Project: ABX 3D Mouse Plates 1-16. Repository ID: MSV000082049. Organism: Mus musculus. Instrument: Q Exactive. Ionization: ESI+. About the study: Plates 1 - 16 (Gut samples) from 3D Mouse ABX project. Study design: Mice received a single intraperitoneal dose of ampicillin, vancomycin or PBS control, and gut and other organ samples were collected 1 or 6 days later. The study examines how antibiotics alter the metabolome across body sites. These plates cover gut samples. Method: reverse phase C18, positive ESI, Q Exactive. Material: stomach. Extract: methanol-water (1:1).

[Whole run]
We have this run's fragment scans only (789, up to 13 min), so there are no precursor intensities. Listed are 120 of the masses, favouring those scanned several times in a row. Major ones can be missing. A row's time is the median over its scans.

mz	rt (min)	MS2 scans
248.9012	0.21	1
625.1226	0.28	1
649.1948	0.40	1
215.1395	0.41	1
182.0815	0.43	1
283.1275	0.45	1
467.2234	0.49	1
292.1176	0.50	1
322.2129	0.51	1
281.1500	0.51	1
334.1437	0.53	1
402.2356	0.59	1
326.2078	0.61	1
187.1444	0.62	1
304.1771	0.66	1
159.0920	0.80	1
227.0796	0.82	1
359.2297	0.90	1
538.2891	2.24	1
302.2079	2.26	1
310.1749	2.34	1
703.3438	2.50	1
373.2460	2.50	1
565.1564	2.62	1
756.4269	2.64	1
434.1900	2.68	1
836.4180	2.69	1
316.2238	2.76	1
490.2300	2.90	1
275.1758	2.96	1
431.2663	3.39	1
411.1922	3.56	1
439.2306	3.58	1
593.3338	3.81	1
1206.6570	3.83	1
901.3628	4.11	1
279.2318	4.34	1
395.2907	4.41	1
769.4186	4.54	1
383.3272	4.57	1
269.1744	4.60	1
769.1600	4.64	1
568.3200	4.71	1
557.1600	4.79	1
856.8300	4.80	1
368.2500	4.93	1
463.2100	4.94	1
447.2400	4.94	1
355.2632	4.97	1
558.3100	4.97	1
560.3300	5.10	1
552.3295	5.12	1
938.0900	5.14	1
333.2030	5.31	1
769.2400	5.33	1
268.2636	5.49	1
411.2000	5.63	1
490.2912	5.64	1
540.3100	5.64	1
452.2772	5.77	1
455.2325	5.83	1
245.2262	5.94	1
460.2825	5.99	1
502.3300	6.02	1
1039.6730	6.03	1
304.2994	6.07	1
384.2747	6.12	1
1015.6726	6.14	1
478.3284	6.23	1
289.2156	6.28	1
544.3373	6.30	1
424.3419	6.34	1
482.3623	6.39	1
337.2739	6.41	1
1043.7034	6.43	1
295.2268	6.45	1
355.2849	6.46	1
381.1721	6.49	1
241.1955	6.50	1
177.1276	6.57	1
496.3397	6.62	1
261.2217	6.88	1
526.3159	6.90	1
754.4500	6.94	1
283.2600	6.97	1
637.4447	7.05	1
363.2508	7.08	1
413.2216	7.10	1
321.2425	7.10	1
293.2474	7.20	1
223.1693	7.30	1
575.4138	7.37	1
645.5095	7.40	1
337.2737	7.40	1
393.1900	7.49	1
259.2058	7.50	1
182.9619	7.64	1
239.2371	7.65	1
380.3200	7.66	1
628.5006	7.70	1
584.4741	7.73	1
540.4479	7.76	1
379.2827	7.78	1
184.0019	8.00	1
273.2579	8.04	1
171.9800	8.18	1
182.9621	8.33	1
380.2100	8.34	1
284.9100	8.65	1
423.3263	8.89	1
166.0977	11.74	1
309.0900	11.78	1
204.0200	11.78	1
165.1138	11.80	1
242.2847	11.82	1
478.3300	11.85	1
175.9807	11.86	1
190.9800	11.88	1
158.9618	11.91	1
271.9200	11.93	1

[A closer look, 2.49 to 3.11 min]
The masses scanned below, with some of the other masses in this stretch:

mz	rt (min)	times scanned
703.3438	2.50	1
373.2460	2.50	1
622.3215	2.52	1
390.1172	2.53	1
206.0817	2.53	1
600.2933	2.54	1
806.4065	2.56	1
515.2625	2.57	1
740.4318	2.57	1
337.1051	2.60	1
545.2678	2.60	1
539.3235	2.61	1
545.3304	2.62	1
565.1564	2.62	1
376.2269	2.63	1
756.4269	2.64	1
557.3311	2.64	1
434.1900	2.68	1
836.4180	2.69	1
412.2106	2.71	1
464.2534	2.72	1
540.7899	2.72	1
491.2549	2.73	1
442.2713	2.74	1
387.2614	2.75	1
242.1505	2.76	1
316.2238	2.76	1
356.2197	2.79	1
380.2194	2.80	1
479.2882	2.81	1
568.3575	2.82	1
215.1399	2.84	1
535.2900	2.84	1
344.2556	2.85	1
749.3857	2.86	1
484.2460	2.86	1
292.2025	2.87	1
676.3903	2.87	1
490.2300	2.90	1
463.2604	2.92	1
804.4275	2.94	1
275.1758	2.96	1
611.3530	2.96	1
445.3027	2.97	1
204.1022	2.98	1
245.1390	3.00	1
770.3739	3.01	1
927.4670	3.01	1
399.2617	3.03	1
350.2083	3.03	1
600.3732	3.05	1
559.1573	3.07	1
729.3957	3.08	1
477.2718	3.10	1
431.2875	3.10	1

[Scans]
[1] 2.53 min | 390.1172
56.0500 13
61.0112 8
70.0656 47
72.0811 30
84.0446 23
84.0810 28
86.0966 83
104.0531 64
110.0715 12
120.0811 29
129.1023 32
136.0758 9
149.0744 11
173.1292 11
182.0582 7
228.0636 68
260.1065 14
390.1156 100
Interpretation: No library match. Formula: undetermined. Neutral losses: C6H10O5 to 228.0636. Low-mass fragments fit 120.0811 C8H10N+, 110.0715 C5H8N3+, 86.0966 C5H12N+, 84.0810 C5H10N+, 84.0446 C4H6NO+, 72.0811 C4H10N+, 70.0656 C4H8N+, 56.0500 C3H6N+.

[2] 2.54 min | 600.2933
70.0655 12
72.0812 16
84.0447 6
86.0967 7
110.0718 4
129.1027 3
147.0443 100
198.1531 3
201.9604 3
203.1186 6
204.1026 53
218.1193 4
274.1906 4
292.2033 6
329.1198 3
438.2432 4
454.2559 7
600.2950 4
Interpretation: Ion formula probably C31H42N3O9+. Confidence 0.59.
Fragment ions:
70.0655 C4H8N+
72.0812 C4H10N+
84.0447 C4H6NO+
86.0967 C5H12N+
147.0443 C9H7O2+
203.1186 C12H15N2O+
204.1026 C12H14NO2+
292.2033 C16H26N3O2+
454.2559 C22H36N3O7+
600.2950 C31H42N3O9+ (precursor)

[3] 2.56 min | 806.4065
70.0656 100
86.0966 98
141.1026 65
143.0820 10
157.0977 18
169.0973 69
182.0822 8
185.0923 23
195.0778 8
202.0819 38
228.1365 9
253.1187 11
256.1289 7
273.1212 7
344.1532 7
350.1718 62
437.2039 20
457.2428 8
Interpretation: Ion formula probably C36H56N9O12+. Confidence 0.59.
Fragment ions:
70.0656 C4H8N+
86.0966 C5H12N+
141.1026 C7H13N2O+
143.0820 C6H11N2O2+
157.0977 C7H13N2O2+
169.0973 C8H13N2O2+
182.0822 C9H12NO3+
185.0923 C8H13N2O3+
195.0778 C9H11N2O3+
202.0819 C7H12N3O4+
253.1187 C12H17N2O4+
256.1289 C11H18N3O4+
344.1532 C8H22N7O8+

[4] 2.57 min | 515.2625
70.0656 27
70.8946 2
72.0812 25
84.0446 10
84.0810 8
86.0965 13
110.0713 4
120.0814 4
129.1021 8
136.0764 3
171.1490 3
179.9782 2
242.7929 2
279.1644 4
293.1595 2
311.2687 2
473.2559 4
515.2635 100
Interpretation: Ion C28H36N4NaO4+, likely [M+Na]+ of C28H36N4O4; structure open. This ion alone may not settle the call. Confidence 0.82.
Fragment ions:
70.0656 C4H8N+
72.0812 C4H10N+
84.0446 C4H6NO+
84.0810 C5H10N+
86.0965 C5H12N+
110.0713 C5H8N3+
120.0814 C8H10N+
129.1021 C6H13N2O+
136.0764 C8H10NO+
171.1490 C9H19N2O+
293.1595 C12H22N4NaO3+
473.2559 C28H33N4O3+
515.2635 C28H36N4NaO4+ (precursor)

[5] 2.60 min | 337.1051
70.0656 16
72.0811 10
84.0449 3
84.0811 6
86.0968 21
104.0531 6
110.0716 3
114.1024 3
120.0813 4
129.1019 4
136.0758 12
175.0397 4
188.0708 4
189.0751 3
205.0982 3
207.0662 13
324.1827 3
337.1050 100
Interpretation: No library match. Candidate ion formulas, none certain: C16H13N6O3+ 0.09. Low-mass fragments fit 120.0813 C8H10N+, 114.1024 C5H12N3+, 86.0968 C5H12N+, 84.0811 C5H10N+, 84.0449 C4H6NO+, 72.0811 C4H10N+, 70.0656 C4H8N+.

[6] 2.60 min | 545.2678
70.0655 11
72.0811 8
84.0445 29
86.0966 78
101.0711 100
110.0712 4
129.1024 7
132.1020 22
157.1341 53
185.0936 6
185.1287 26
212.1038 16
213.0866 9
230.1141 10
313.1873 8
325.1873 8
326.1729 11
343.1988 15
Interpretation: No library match. Candidate ion formulas, none certain: C20H41N4O13+ 0.24. Low-mass fragments fit 157.1341 C8H17N2O+, 101.0711 C4H9N2O+, 86.0966 C5H12N+, 84.0445 C4H6NO+, 72.0811 C4H10N+, 70.0655 C4H8N+.

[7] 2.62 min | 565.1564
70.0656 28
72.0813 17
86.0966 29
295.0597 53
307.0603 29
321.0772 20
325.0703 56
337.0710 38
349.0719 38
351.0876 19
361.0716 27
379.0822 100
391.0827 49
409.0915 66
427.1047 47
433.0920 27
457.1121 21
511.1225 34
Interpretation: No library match. Formula: undetermined. Low-mass fragments fit 86.0966 C5H12N+, 72.0813 C4H10N+, 70.0656 C4H8N+.

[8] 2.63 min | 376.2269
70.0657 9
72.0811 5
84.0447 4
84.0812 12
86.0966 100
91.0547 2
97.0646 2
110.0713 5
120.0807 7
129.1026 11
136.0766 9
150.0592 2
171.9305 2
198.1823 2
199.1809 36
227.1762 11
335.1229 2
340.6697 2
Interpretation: Tentatively Leu-Ile-Met, CCC(C)C(NC(=O)C(N)CC(C)C)C(=O)NC(CCSC)C(=O)O or a related isomer (C17H33N3O4S, [M+H]+). Confidence 0.52.
Fragment ions:
70.0657 C4H8N+
72.0811 C4H10N+
84.0812 C5H10N+
86.0966 C5H12N+
110.0713 C5H8N3+
120.0807 C8H10N+
129.1026 C6H13N2O+
136.0766 C8H10NO+
199.1809 C11H23N2O+
227.1762 C12H23N2O2+

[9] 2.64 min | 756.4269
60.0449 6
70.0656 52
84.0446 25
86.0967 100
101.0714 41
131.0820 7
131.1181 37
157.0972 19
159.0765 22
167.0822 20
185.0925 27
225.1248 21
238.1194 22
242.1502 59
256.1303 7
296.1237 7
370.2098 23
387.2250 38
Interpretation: Ion C33H58N9O11+, likely [M+H]+ of C33H57N9O11; structure open. Confidence 0.88. Class: Polypeptides.
Fragment ions:
60.0449 C2H6NO+
70.0656 C4H8N+
84.0446 C4H6NO+
86.0967 C5H12N+
101.0714 C4H9N2O+
131.0820 C5H11N2O2+
131.1181 C6H15N2O+
157.0972 C7H13N2O2+
159.0765 C6H11N2O3+
167.0822 C8H11N2O2+
185.0925 C8H13N2O3+
225.1248 C11H17N2O3+
238.1194 C11H16N3O3+
242.1502 C11H20N3O3+
296.1237 C13H18N3O5+

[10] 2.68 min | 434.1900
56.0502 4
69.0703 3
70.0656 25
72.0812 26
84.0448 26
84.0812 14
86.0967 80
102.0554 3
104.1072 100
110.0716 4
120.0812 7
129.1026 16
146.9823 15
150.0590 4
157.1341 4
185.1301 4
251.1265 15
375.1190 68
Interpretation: Tentatively the lipid LPC 9:1;O (C17H34NO8P, [M+Na]+). Confidence 0.92.
Fragment ions:
70.0656 C4H8N+
72.0812 C4H10N+
84.0448 C4H6NO+
84.0812 C5H10N+
86.0967 C5H12N+
104.1072 C5H14NO+
120.0812 C8H10N+
146.9823 C2H5NaO4P+
251.1265 C12H20NaO4+
375.1190 C14H25NaO8P+

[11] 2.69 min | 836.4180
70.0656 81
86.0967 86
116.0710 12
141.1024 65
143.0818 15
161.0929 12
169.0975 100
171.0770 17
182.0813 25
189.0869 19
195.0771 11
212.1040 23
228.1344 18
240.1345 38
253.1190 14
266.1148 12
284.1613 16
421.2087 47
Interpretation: Ion C37H58N9O13+, likely [M+H]+ of C37H57N9O13; structure open. Confidence 0.89. Class: Carboxylic acids and derivatives.
Fragment ions:
70.0656 C4H8N+
86.0967 C5H12N+
116.0710 C5H10NO2+
141.1024 C7H13N2O+
143.0818 C6H11N2O2+
161.0929 C6H13N2O3+
169.0975 C8H13N2O2+
171.0770 C7H11N2O3+
182.0813 C9H12NO3+
189.0869 C7H13N2O4+
195.0771 C9H11N2O3+
212.1040 C9H14N3O3+
228.1344 C10H18N3O3+
240.1345 C11H18N3O3+
Possible structures for C37H57N9O13 [M+H]+ (probability):
0.17 CC(C)CC(NC(=O)C(NC(=O)C(N)CO)C(C)O)C(=O)NC(CC(N)=O)C(=O)N1CCCC1C(=O)NC(C)C(=O)NC(C)C(=O)NC(Cc1ccc(O)cc1)C(=O)O (in silico)
0.83 not listed

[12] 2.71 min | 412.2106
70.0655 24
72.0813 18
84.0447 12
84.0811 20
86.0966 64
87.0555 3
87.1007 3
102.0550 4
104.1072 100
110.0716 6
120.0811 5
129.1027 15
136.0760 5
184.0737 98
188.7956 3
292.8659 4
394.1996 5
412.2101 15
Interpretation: Ion formula probably C17H35NO8P+. Confidence 0.53.
Fragment ions:
70.0655 C4H8N+
72.0813 C4H10N+
84.0447 C4H6NO+
84.0811 C5H10N+
86.0966 C5H12N+
104.1072 C5H14NO+
120.0811 C8H10N+
136.0760 C8H10NO+
184.0737 C5H15NO4P+
394.1996 C17H33NO7P+
412.2101 C17H35NO8P+ (precursor)

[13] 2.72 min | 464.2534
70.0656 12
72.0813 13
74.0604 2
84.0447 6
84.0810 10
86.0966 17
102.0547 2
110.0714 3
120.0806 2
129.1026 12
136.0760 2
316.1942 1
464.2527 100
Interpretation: Ion C25H35N3NaO4+, likely [M+Na]+ of C25H35N3O4; structure open. Confidence 0.90. Class: Phenols. This ion alone may not settle the call.
Fragment ions:
70.0656 C4H8N+
72.0813 C4H10N+
74.0604 C3H8NO+
84.0447 C4H6NO+
84.0810 C5H10N+
86.0966 C5H12N+
102.0547 C4H8NO2+
110.0714 C5H8N3+
120.0806 C8H10N+
129.1026 C6H13N2O+
136.0760 C8H10NO+
464.2527 C25H35N3NaO4+ (precursor)

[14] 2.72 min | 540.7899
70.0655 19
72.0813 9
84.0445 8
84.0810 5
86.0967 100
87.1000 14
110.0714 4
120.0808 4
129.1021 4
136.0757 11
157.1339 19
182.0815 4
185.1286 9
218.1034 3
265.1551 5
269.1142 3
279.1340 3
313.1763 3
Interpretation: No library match. Formula: undetermined. Low-mass fragments fit 157.1339 C8H17N2O+, 86.0967 C5H12N+, 84.0445 C4H6NO+, 72.0813 C4H10N+, 70.0655 C4H8N+.

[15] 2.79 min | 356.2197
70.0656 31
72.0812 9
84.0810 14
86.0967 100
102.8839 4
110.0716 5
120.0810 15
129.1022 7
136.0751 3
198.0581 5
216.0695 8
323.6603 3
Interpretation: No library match. Formula: undetermined. Low-mass fragments fit 120.0810 C8H10N+, 86.0967 C5H12N+, 84.0810 C5H10N+, 72.0812 C4H10N+, 70.0656 C4H8N+.

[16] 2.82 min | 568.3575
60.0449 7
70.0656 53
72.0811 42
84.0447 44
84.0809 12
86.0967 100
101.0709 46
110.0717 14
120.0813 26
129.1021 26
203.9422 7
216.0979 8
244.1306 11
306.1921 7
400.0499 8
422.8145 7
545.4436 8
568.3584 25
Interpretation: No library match. Formula: undetermined. Low-mass fragments fit 120.0813 C8H10N+, 101.0709 C4H9N2O+, 86.0967 C5H12N+, 84.0809 C5H10N+, 84.0447 C4H6NO+, 72.0811 C4H10N+, 70.0656 C4H8N+, 60.0449 C2H6NO+.

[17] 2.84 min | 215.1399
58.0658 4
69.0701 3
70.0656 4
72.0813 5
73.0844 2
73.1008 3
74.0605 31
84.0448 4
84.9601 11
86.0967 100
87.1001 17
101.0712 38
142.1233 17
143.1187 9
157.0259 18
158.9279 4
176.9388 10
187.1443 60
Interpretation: Ion C10H19N2O3+, likely [M+H]+ of C10H18N2O3; structure open. Confidence 0.75.
Fragment ions:
58.0658 C3H8N+
70.0656 C4H8N+
72.0813 C4H10N+
74.0605 C3H8NO+
86.0967 C5H12N+
101.0712 C4H9N2O+
142.1233 C8H16NO+
143.1187 C7H15N2O+
187.1443 C9H19N2O2+
Possible structures (probability):
0.13 Thr-Ile, CCC(C)C(NC(=O)C(N)C(C)O)C(=O)O as [M+H-H2O]+
0.09 CC(C)CC1NC(=O)C(C(C)O)NC1=O as [M+H]+
0.07 3-butan-2-yl-6-(1-hydroxyethyl)piperazine-2,5-dione, CCC(C)C1NC(=O)C(C(C)O)NC1=O as [M+H]+ (in silico)
0.71 not listed

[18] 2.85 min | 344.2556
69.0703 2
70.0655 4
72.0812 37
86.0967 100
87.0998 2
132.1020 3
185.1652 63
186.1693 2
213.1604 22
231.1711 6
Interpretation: Ion C17H34N3O4+, likely [M+H]+ of C17H33N3O4; structure open. Confidence 0.99.
Fragment ions:
72.0812 C4H10N+
86.0967 C5H12N+
185.1652 C10H21N2O+
213.1604 C11H21N2O2+
231.1711 C11H23N2O3+
Possible structures for C17H33N3O4 [M+H]+ (probability):
0.06 Val-Ile-Ile, CCC(C)C(NC(=O)C(NC(=O)C(N)C(C)C)C(C)CC)C(=O)O
0.04 Val-Ile-Leu, CCC(C)C(NC(=O)C(N)C(C)C)C(=O)NC(CC(C)C)C(=O)O
0.03 Val-Leu-Ile, CCC(C)C(NC(=O)C(CC(C)C)NC(=O)C(N)C(C)C)C(=O)O
0.87 not listed

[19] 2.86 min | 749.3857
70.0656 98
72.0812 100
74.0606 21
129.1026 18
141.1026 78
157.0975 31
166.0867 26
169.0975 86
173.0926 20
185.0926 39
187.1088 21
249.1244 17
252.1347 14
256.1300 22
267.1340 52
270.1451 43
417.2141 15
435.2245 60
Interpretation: Ion C34H53N8O11+, likely [M+H]+ of C34H52N8O11; structure open. Confidence 0.89. Class: Polypeptides.
Fragment ions:
70.0656 C4H8N+
72.0812 C4H10N+
74.0606 C3H8NO+
129.1026 C6H13N2O+
141.1026 C7H13N2O+
157.0975 C7H13N2O2+
166.0867 C9H12NO2+
169.0975 C8H13N2O2+
173.0926 C7H13N2O3+
185.0926 C8H13N2O3+
187.1088 C8H15N2O3+
249.1244 C13H17N2O3+
252.1347 C12H18N3O3+
267.1340 C13H19N2O4+
270.1451 C12H20N3O4+

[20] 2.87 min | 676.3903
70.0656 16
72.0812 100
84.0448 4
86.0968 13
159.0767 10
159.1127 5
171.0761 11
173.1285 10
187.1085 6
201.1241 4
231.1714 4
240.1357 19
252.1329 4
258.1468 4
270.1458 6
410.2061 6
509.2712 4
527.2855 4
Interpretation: Ion formula probably C29H54N7O11+. Confidence 0.65.
Fragment ions:
70.0656 C4H8N+
72.0812 C4H10N+
84.0448 C4H6NO+
86.0968 C5H12N+
159.0767 C6H11N2O3+
159.1127 C7H15N2O2+
171.0761 C7H11N2O3+
173.1285 C8H17N2O2+
187.1085 C8H15N2O3+
201.1241 C9H17N2O3+
231.1714 C11H23N2O3+
258.1468 C12H16N7+
509.2712 C22H41N2O11+

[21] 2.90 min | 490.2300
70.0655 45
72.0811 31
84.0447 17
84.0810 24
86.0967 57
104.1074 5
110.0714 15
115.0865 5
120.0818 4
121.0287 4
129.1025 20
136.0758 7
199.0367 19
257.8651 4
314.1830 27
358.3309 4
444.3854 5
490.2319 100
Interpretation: Ion formula probably C26H33N3NaO5+. This ion alone may not settle the call. Confidence 0.72.
Fragment ions:
70.0655 C4H8N+
72.0811 C4H10N+
84.0447 C4H6NO+
84.0810 C5H10N+
86.0967 C5H12N+
104.1074 C5H14NO+
110.0714 C5H8N3+
115.0865 C5H11N2O+
120.0818 C8H10N+
121.0287 C7H5O2+
129.1025 C6H13N2O+
136.0758 C8H10NO+
199.0367 C10H8NaO3+
314.1830 C16H25N3NaO2+
490.2319 C26H33N3NaO5+ (precursor)

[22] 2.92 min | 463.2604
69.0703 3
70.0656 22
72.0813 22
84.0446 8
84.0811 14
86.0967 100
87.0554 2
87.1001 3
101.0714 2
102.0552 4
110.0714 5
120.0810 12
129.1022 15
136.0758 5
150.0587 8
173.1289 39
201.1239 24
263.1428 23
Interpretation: Ion C20H39N4O6S+, likely [M+H]+ of C20H38N4O6S; structure open. Confidence 0.78.
Fragment ions:
70.0656 C4H8N+
72.0813 C4H10N+
84.0446 C4H6NO+
84.0811 C5H10N+
86.0967 C5H12N+
110.0714 C5H8N3+
120.0810 C8H10N+
129.1022 C6H13N2O+
136.0758 C8H10NO+
150.0587 C5H12NO2S+
173.1289 C8H17N2O2+
201.1239 C9H17N2O3+
263.1428 C11H23N2O3S+

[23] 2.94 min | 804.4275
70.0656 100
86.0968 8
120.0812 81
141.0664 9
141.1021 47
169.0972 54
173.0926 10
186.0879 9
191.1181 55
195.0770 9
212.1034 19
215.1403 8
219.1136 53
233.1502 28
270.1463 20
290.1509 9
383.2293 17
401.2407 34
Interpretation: Ion formula probably C37H58N9O11+. This scan alone may not settle the call. Confidence 0.69.
Fragment ions:
70.0656 C4H8N+
86.0968 C5H12N+
120.0812 C8H10N+
141.0664 C6H9N2O2+
141.1021 C7H13N2O+
169.0972 C8H13N2O2+
173.0926 C7H13N2O3+
186.0879 C7H12N3O3+
191.1181 C11H15N2O+
195.0770 C9H11N2O3+
212.1034 C9H14N3O3+
215.1403 C10H19N2O3+
219.1136 C12H15N2O2+
290.1509 C15H20N3O3+

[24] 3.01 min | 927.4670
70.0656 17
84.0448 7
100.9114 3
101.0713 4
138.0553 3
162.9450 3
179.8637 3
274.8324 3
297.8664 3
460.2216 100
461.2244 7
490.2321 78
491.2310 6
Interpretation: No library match. Formula: undetermined. Low-mass fragments fit 84.0448 C4H6NO+, 70.0656 C4H8N+.

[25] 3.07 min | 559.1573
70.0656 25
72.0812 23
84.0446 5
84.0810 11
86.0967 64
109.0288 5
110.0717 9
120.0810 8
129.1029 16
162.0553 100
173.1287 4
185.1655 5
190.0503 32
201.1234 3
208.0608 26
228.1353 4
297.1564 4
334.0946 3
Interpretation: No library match. Candidate ion formulas, none certain: C18H33N4O12P2+ 0.16; C26H27N2O12+ 0.09. Low-mass fragments fit 129.1029 C6H13N2O+, 120.0810 C8H10N+, 86.0967 C5H12N+, 84.0810 C5H10N+, 84.0446 C4H6NO+, 72.0812 C4H10N+, 70.0656 C4H8N+.

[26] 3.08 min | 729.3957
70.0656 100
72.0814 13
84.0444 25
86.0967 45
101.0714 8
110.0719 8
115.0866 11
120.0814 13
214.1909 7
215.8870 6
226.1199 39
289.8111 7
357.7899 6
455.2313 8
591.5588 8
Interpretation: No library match. Formula: undetermined. Low-mass fragments fit 120.0814 C8H10N+, 115.0866 C5H11N2O+, 101.0714 C4H9N2O+, 86.0967 C5H12N+, 84.0444 C4H6NO+, 72.0814 C4H10N+, 70.0656 C4H8N+.

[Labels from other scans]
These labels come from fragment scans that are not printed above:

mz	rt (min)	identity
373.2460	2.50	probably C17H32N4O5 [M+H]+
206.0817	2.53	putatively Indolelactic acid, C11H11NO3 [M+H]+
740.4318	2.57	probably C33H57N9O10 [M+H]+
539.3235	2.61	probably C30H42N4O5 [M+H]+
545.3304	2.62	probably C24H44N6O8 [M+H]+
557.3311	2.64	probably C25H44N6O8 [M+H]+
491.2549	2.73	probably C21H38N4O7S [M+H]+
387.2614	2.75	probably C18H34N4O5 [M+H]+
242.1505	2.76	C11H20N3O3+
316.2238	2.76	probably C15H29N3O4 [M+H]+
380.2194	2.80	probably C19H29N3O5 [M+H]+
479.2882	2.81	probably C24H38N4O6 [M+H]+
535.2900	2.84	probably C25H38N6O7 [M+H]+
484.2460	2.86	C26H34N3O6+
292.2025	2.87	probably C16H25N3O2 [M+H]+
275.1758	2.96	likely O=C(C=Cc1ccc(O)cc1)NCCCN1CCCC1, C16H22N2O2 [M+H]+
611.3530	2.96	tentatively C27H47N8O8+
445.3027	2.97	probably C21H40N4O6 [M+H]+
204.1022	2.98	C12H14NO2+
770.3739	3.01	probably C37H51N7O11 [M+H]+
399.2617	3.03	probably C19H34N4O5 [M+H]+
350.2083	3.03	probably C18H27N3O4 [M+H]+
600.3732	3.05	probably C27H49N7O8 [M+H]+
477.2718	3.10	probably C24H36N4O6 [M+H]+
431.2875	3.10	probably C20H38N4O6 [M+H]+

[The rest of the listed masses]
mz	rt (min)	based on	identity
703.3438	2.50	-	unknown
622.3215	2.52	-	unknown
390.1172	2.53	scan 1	unknown
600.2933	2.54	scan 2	tentatively C31H42N3O9+
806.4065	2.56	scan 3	tentatively C36H56N9O12+
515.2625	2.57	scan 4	probably C28H36N4O4 [M+Na]+
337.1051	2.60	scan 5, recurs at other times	unknown (perhaps background, or a peak's tail)
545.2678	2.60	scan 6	unknown
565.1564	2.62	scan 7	unknown
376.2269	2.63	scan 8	tentatively Leu-Ile-Met or an isomer, C17H33N3O4S [M+H]+
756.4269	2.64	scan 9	probably C33H57N9O11 [M+H]+
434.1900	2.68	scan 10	tentatively LPC 9:1;O, C17H34NO8P [M+Na]+
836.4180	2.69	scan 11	probably C37H57N9O13 [M+H]+
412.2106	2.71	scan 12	tentatively C17H35NO8P+
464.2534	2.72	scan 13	probably C25H35N3O4 [M+Na]+
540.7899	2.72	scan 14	unknown
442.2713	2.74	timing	probably [M+H]+ of the molecule that gives 464.2534 (C25H35N3O4)
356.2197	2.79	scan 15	unknown
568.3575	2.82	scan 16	unknown
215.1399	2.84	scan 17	probably C10H18N2O3 [M+H]+
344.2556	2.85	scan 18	probably C17H33N3O4 [M+H]+
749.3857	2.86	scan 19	probably C34H52N8O11 [M+H]+
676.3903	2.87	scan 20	tentatively C29H54N7O11+
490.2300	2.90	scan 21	tentatively C26H33N3NaO5+
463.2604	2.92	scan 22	probably C20H38N4O6S [M+H]+
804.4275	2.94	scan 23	tentatively C37H58N9O11+
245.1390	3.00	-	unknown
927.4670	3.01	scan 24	unknown
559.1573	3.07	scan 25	unknown
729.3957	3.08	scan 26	unknown

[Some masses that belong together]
- At 2.72 min, 2 masses probably come from one molecule, C25H35N3O4: 464.2534 [M+Na]+ and 442.2713 [M+H]+.